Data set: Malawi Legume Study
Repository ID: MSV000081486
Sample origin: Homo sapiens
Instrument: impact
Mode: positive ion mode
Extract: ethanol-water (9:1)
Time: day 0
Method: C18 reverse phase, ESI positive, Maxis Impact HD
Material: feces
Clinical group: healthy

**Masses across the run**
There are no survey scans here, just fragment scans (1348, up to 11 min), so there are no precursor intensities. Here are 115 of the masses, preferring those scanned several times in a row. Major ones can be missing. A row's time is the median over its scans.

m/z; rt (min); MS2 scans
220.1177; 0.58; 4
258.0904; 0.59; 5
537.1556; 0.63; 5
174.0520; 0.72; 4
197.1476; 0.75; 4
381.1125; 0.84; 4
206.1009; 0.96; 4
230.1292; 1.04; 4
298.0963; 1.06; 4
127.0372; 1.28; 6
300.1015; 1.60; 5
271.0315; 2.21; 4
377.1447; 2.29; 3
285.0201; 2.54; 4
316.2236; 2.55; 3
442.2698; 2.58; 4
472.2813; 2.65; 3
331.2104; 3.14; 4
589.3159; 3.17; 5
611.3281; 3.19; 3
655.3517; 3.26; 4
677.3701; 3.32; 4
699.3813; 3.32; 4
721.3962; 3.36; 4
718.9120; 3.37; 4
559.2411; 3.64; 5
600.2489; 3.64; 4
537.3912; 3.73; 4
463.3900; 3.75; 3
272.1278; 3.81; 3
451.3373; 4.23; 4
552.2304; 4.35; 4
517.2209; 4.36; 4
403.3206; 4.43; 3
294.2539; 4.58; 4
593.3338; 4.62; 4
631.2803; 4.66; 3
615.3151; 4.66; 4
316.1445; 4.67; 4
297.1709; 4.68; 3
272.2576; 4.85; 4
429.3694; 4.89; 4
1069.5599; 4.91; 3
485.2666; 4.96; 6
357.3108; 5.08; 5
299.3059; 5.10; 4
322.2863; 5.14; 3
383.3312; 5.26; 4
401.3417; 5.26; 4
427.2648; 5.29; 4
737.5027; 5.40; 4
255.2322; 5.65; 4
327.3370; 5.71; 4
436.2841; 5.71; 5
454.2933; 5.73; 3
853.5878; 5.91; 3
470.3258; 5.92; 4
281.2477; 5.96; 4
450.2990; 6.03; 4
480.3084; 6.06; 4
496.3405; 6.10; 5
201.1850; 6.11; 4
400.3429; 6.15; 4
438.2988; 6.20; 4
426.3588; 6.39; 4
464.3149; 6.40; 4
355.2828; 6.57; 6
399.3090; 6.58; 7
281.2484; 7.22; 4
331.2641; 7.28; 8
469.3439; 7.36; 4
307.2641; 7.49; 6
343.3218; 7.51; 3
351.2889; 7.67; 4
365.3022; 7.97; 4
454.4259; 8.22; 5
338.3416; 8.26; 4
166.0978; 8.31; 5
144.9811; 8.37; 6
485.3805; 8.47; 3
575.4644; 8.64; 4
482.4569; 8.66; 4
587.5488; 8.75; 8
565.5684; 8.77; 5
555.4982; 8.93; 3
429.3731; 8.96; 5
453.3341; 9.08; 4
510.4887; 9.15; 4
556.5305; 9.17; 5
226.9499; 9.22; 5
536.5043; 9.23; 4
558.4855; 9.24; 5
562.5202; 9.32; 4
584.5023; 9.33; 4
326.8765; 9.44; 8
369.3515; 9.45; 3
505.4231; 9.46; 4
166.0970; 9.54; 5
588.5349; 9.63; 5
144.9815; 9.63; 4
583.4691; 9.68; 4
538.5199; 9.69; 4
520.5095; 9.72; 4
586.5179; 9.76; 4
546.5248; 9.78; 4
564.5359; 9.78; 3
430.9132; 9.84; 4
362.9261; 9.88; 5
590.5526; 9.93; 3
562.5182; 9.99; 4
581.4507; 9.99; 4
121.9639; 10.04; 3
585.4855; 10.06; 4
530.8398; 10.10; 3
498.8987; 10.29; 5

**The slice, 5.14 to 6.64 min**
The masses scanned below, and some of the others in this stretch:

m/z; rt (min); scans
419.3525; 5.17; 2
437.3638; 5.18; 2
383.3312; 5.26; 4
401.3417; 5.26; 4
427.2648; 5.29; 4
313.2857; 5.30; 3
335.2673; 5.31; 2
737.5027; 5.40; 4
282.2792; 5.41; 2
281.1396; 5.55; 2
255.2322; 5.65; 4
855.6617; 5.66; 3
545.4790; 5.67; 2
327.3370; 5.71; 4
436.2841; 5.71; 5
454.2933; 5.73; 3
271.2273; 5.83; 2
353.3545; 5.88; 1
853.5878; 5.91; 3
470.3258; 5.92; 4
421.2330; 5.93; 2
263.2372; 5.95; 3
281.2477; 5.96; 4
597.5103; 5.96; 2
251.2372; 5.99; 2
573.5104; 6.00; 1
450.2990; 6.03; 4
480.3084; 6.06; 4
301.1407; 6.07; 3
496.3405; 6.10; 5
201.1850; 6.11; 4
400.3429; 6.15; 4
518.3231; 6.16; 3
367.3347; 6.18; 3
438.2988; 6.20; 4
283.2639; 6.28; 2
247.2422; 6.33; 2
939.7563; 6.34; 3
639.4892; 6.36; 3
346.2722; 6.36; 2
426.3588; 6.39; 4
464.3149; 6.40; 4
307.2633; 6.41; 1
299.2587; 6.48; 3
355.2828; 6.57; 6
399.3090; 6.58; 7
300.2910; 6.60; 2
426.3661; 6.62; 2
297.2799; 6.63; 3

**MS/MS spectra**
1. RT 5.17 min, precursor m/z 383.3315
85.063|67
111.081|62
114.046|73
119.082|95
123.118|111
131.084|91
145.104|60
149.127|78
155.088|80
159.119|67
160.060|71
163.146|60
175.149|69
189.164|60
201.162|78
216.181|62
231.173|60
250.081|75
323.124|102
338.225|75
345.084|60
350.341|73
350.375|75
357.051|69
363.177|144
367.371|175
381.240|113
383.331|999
Best ion formula, uncertain: C27H43O+. A better scan would help confirm this.

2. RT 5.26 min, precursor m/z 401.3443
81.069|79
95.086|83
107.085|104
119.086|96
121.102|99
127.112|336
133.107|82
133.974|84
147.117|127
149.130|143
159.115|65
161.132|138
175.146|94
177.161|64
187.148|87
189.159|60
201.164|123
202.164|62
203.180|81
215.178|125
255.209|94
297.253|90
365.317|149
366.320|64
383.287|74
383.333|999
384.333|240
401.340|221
Composition C27H45O2+; not identified further. A better scan would help confirm this.

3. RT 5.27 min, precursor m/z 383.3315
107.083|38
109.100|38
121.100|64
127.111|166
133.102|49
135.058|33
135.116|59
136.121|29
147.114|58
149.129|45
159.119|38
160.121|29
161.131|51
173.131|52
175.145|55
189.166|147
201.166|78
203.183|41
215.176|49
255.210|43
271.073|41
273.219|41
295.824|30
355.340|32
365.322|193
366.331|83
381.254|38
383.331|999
Composition C27H43O+; not identified further.

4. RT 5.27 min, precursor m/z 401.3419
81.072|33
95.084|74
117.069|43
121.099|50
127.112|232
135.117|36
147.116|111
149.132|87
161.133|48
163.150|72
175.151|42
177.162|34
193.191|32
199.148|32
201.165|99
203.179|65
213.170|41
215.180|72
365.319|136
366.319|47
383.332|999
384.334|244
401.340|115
[M+H]+ of C27H44O2; a weak lead is 24-oxocholesterol (LMST01010133), CC(C)C(=O)CCC(C)C1CCC2C3CC=C4CC(O)CCC4(C)C3CCC12C or something close to it. (p = 0.56).
Chance of each structure for C27H44O2 [M+H]+: 24-oxocholesterol (LMST01010133), CC(C)C(=O)CCC(C)C1CCC2C3CC=C4CC(O)CCC4(C)C3CCC12C, p=0.26; other, p=0.74
Annotated peaks: 401.340: C27H45O2+ (precursor); 383.332: C27H43O+ loss of H2O; 365.319: C27H41+ loss of 2 H2O; 215.180: C16H23+; 203.179: C15H23+; 161.133: C12H17+; 149.132: C11H17+; 147.116: C11H15+; 127.112: C8H15O+

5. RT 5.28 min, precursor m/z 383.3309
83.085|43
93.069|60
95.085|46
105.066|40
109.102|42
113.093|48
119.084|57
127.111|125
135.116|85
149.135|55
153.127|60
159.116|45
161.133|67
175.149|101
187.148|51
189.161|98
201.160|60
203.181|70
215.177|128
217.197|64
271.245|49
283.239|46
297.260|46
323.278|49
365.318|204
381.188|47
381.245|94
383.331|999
Composition C27H43O+; not identified further.

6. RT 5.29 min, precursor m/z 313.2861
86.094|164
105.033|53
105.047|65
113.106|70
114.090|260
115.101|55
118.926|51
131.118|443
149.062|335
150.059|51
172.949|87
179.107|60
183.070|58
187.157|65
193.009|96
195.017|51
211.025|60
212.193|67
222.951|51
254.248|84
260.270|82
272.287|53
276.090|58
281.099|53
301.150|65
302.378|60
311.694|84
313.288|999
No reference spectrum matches. Formula: undetermined. Low-mass fragments fit 131.118 C6H15N2O+, 113.106 C6H13N2+.

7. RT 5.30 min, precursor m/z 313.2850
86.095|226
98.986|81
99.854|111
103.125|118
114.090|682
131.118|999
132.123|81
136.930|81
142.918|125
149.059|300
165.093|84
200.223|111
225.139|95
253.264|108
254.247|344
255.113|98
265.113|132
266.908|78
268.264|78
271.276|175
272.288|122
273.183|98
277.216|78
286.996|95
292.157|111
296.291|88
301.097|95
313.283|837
Likely formula C18H36N2O2 ([M+H]+, ion C18H37N2O2+).

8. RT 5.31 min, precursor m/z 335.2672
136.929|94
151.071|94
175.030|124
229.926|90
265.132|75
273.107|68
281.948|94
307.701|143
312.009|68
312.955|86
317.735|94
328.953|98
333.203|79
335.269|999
Appears at about the same time as scan 7, and the two masses fit one molecule, C18H36N2O2, as [M+H]+ there and [M+Na]+ here. The ion is then C18H36N2NaO2+.

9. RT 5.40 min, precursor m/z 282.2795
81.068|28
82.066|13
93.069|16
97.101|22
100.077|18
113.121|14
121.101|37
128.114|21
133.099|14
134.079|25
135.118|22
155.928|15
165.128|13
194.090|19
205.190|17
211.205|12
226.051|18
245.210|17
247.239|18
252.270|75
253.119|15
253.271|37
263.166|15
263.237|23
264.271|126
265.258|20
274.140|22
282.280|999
Composition C18H36NO+; not identified further.

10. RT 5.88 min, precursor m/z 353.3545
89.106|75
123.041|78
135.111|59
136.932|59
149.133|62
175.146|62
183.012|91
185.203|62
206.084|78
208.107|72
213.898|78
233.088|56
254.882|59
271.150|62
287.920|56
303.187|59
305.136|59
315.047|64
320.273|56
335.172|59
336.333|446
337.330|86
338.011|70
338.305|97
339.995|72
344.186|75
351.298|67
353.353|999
Composition C22H45N2O+; not identified further. A better scan would help confirm this.

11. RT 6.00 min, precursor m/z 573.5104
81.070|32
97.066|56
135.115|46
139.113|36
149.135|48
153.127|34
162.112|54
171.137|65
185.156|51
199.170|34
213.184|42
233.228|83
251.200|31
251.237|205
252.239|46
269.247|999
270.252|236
Best ion formula, uncertain: C34H69O6+. (p = 0.75).
Annotated peaks: 269.247: C17H33O2+; 251.237: C17H31O+; 213.184: C13H25O2+; 171.137: C10H19O2+

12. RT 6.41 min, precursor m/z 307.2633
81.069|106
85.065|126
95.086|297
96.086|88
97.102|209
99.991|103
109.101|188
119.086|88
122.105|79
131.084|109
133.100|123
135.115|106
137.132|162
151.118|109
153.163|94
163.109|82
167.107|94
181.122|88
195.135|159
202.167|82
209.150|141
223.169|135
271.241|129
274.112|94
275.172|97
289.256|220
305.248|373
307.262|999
Composition C20H35O2+; not identified further.

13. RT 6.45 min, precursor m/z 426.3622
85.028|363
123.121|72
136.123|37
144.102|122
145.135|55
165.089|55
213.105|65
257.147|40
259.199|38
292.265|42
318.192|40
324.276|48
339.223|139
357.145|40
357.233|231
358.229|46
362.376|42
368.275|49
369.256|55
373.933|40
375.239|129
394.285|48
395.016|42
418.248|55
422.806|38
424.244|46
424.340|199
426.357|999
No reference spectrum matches. Formula: undetermined. Low-mass fragments fit 144.102 C7H14NO2+, 85.028 C4H5O2+.

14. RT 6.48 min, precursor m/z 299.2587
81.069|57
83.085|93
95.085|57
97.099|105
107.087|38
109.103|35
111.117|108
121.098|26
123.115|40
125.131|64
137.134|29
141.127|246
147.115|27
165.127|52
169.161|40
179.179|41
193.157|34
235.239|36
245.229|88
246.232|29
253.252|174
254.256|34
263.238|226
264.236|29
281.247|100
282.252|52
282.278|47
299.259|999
Likely formula C18H34O3 ([M+H]+, ion C18H35O3+). (p = 0.87).
Chance of each structure for C18H34O3 [M+H]+: 10-Oxooctadecanoic acid, CCCCCCCCC(=O)CCCCCCCCC(=O)O, p=0.26; FA 18:1+1O, CCCCCCCCC1OC1CCCCCCCC(=O)O, p=0.05; other, p=0.69
Annotated peaks: 299.259: C18H35O3+ (precursor); 281.247: C18H33O2+ loss of H2O; 263.238: C18H31O+ loss of 2 H2O; 253.252: C17H33O+ loss of CH2O2; 179.179: C13H23+; 141.127: C9H17O+; 125.131: C9H17+; 111.117: C8H15+; 95.085: C7H11+; 83.085: C6H11+; 81.069: C6H9+

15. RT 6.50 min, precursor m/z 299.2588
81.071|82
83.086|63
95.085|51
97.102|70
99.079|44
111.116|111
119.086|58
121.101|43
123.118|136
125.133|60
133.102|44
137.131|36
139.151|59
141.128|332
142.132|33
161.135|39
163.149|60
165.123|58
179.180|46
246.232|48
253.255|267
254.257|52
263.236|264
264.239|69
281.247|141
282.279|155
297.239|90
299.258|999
Composition C18H35O3+; not identified further. A better scan would help confirm this.

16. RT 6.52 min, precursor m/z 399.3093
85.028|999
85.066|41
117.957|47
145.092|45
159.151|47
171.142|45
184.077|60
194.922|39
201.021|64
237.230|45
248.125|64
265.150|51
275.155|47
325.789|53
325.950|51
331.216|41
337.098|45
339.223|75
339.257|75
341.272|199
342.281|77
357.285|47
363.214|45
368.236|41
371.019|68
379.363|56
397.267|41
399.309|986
Likely formula C21H44O5 ([M+Na]+, ion C21H44NaO5+). Another ion of the same compound would help confirm this. (p = 0.70).
Annotated peaks: 399.309: C21H44NaO5+ (precursor); 85.028: C4H5O2+

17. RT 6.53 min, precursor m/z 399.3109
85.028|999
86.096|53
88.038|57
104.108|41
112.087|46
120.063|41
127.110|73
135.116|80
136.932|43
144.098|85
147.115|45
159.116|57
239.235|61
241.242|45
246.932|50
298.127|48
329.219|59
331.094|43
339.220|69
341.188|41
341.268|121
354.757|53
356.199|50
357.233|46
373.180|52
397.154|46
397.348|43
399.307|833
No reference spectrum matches. Candidate ion formulas, none certain: C23H43O5+ 0.59. If right, neutral C23H42O5, [M+H]+. Assuming C23H43O5+: fragments: 341.268 C20H37O4+, 239.235 C16H31O+, 159.116 C12H15+, 135.116 C10H15+, 85.028 C4H5O2+.

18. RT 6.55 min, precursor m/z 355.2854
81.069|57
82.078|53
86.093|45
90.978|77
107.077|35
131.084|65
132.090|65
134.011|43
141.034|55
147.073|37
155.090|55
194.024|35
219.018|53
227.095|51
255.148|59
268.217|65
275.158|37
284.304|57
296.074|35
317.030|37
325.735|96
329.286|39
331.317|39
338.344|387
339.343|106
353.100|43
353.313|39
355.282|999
Composition C21H39O4+; not identified further. A better scan would help confirm this.

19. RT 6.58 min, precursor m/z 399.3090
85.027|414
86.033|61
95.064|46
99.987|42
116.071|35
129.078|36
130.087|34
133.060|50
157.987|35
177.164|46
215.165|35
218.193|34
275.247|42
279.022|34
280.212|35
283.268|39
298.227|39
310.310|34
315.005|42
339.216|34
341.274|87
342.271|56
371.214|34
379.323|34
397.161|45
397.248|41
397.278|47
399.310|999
Best ion formula, uncertain: C21H44NaO5+. Another ion of the same compound would help confirm this.

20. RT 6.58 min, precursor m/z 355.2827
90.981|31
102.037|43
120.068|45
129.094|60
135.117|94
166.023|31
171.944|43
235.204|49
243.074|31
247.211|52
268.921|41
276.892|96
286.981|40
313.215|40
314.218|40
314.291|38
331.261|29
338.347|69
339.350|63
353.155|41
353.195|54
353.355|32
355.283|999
Best ion formula, uncertain: C21H39O4+. A better scan would help confirm this.

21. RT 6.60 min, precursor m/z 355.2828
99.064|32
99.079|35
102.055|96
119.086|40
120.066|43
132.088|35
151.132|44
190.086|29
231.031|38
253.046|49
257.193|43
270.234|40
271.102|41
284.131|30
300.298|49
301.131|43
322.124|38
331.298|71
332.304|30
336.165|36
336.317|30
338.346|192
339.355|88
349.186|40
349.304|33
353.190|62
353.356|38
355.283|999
Composition C21H39O4+; not identified further. A better scan would help confirm this.

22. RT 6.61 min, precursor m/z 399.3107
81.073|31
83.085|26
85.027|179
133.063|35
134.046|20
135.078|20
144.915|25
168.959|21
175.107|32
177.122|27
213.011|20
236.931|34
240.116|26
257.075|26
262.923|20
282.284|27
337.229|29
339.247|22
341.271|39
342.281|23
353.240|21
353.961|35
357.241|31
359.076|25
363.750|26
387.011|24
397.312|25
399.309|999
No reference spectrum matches. Formula: undetermined. Low-mass fragments fit 83.085 C6H11+.

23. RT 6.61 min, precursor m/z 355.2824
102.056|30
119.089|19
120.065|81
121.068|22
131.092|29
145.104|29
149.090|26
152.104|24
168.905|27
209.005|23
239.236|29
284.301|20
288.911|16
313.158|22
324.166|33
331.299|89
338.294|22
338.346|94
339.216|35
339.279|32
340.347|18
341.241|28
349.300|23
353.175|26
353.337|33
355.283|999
Best ion formula, uncertain: C21H39O4+. A better scan would help confirm this.

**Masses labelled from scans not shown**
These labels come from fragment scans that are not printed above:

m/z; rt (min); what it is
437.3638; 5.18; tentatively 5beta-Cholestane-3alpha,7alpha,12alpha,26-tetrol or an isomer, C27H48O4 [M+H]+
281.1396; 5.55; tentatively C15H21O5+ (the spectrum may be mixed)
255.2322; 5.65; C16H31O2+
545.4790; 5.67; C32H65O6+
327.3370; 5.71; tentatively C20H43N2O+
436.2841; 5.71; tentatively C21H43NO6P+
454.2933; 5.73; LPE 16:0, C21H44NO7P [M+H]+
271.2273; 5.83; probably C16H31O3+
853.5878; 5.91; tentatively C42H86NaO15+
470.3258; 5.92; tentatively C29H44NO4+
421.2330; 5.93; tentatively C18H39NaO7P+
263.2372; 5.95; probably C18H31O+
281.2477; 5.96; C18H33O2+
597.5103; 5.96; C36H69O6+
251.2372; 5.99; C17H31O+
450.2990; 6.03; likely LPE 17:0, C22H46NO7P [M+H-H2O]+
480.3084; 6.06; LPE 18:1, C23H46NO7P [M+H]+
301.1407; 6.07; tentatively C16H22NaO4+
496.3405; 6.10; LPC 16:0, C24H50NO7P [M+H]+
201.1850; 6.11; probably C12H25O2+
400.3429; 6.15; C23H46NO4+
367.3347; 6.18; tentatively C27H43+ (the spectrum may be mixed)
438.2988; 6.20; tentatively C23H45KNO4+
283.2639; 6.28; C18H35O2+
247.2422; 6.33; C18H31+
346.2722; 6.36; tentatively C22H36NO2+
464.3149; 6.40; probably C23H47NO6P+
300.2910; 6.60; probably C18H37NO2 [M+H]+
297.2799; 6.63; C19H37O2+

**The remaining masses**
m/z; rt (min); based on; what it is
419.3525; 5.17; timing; probably [M+H-H2O]+ of the molecule that gives 437.3638 (C27H48O4)
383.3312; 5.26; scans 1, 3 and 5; tentatively C27H43O+
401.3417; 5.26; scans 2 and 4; tentatively 24-oxocholesterol (LMST01010133) or an isomer, C27H44O2 [M+H]+
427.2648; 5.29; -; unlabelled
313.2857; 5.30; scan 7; probably C18H36N2O2 [M+H]+
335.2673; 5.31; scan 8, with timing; probably [M+Na]+ of the molecule that gives 313.2857 (C18H36N2O2)
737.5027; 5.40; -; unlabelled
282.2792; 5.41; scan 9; probably C18H36NO+
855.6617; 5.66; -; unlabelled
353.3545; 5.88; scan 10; probably C22H45N2O+
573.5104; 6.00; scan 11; tentatively C34H69O6+
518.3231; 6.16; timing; probably [M+Na]+ of the molecule that gives 496.3405 (LPC 16:0)
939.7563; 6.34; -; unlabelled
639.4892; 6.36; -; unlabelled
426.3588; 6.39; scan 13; unlabelled
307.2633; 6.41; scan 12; probably C20H35O2+
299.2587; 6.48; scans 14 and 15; probably C18H34O3 [M+H]+
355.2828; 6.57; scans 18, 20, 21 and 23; probably C21H39O4+, in a PEG-type series, so probably a contaminant
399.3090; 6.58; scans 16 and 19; probably C21H44O5 [M+Na]+, in a PEG-type series, so probably a contaminant
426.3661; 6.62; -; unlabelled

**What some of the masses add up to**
- At 5.18 min, 2 masses probably come from one molecule, tentatively 5beta-Cholestane-3alpha,7alpha,12alpha,26-tetrol or an isomer (C27H48O4): 437.3638 [M+H]+ and 419.3525 [M+H-H2O]+.
- At 5.30 min, 2 masses probably come from one molecule, C18H36N2O2: 313.2857 [M+H]+ and 335.2673 [M+Na]+.
- At 6.10 min, 2 masses probably come from one molecule, LPC 16:0 (C24H50NO7P): 496.3405 [M+H]+ and 518.3231 [M+Na]+.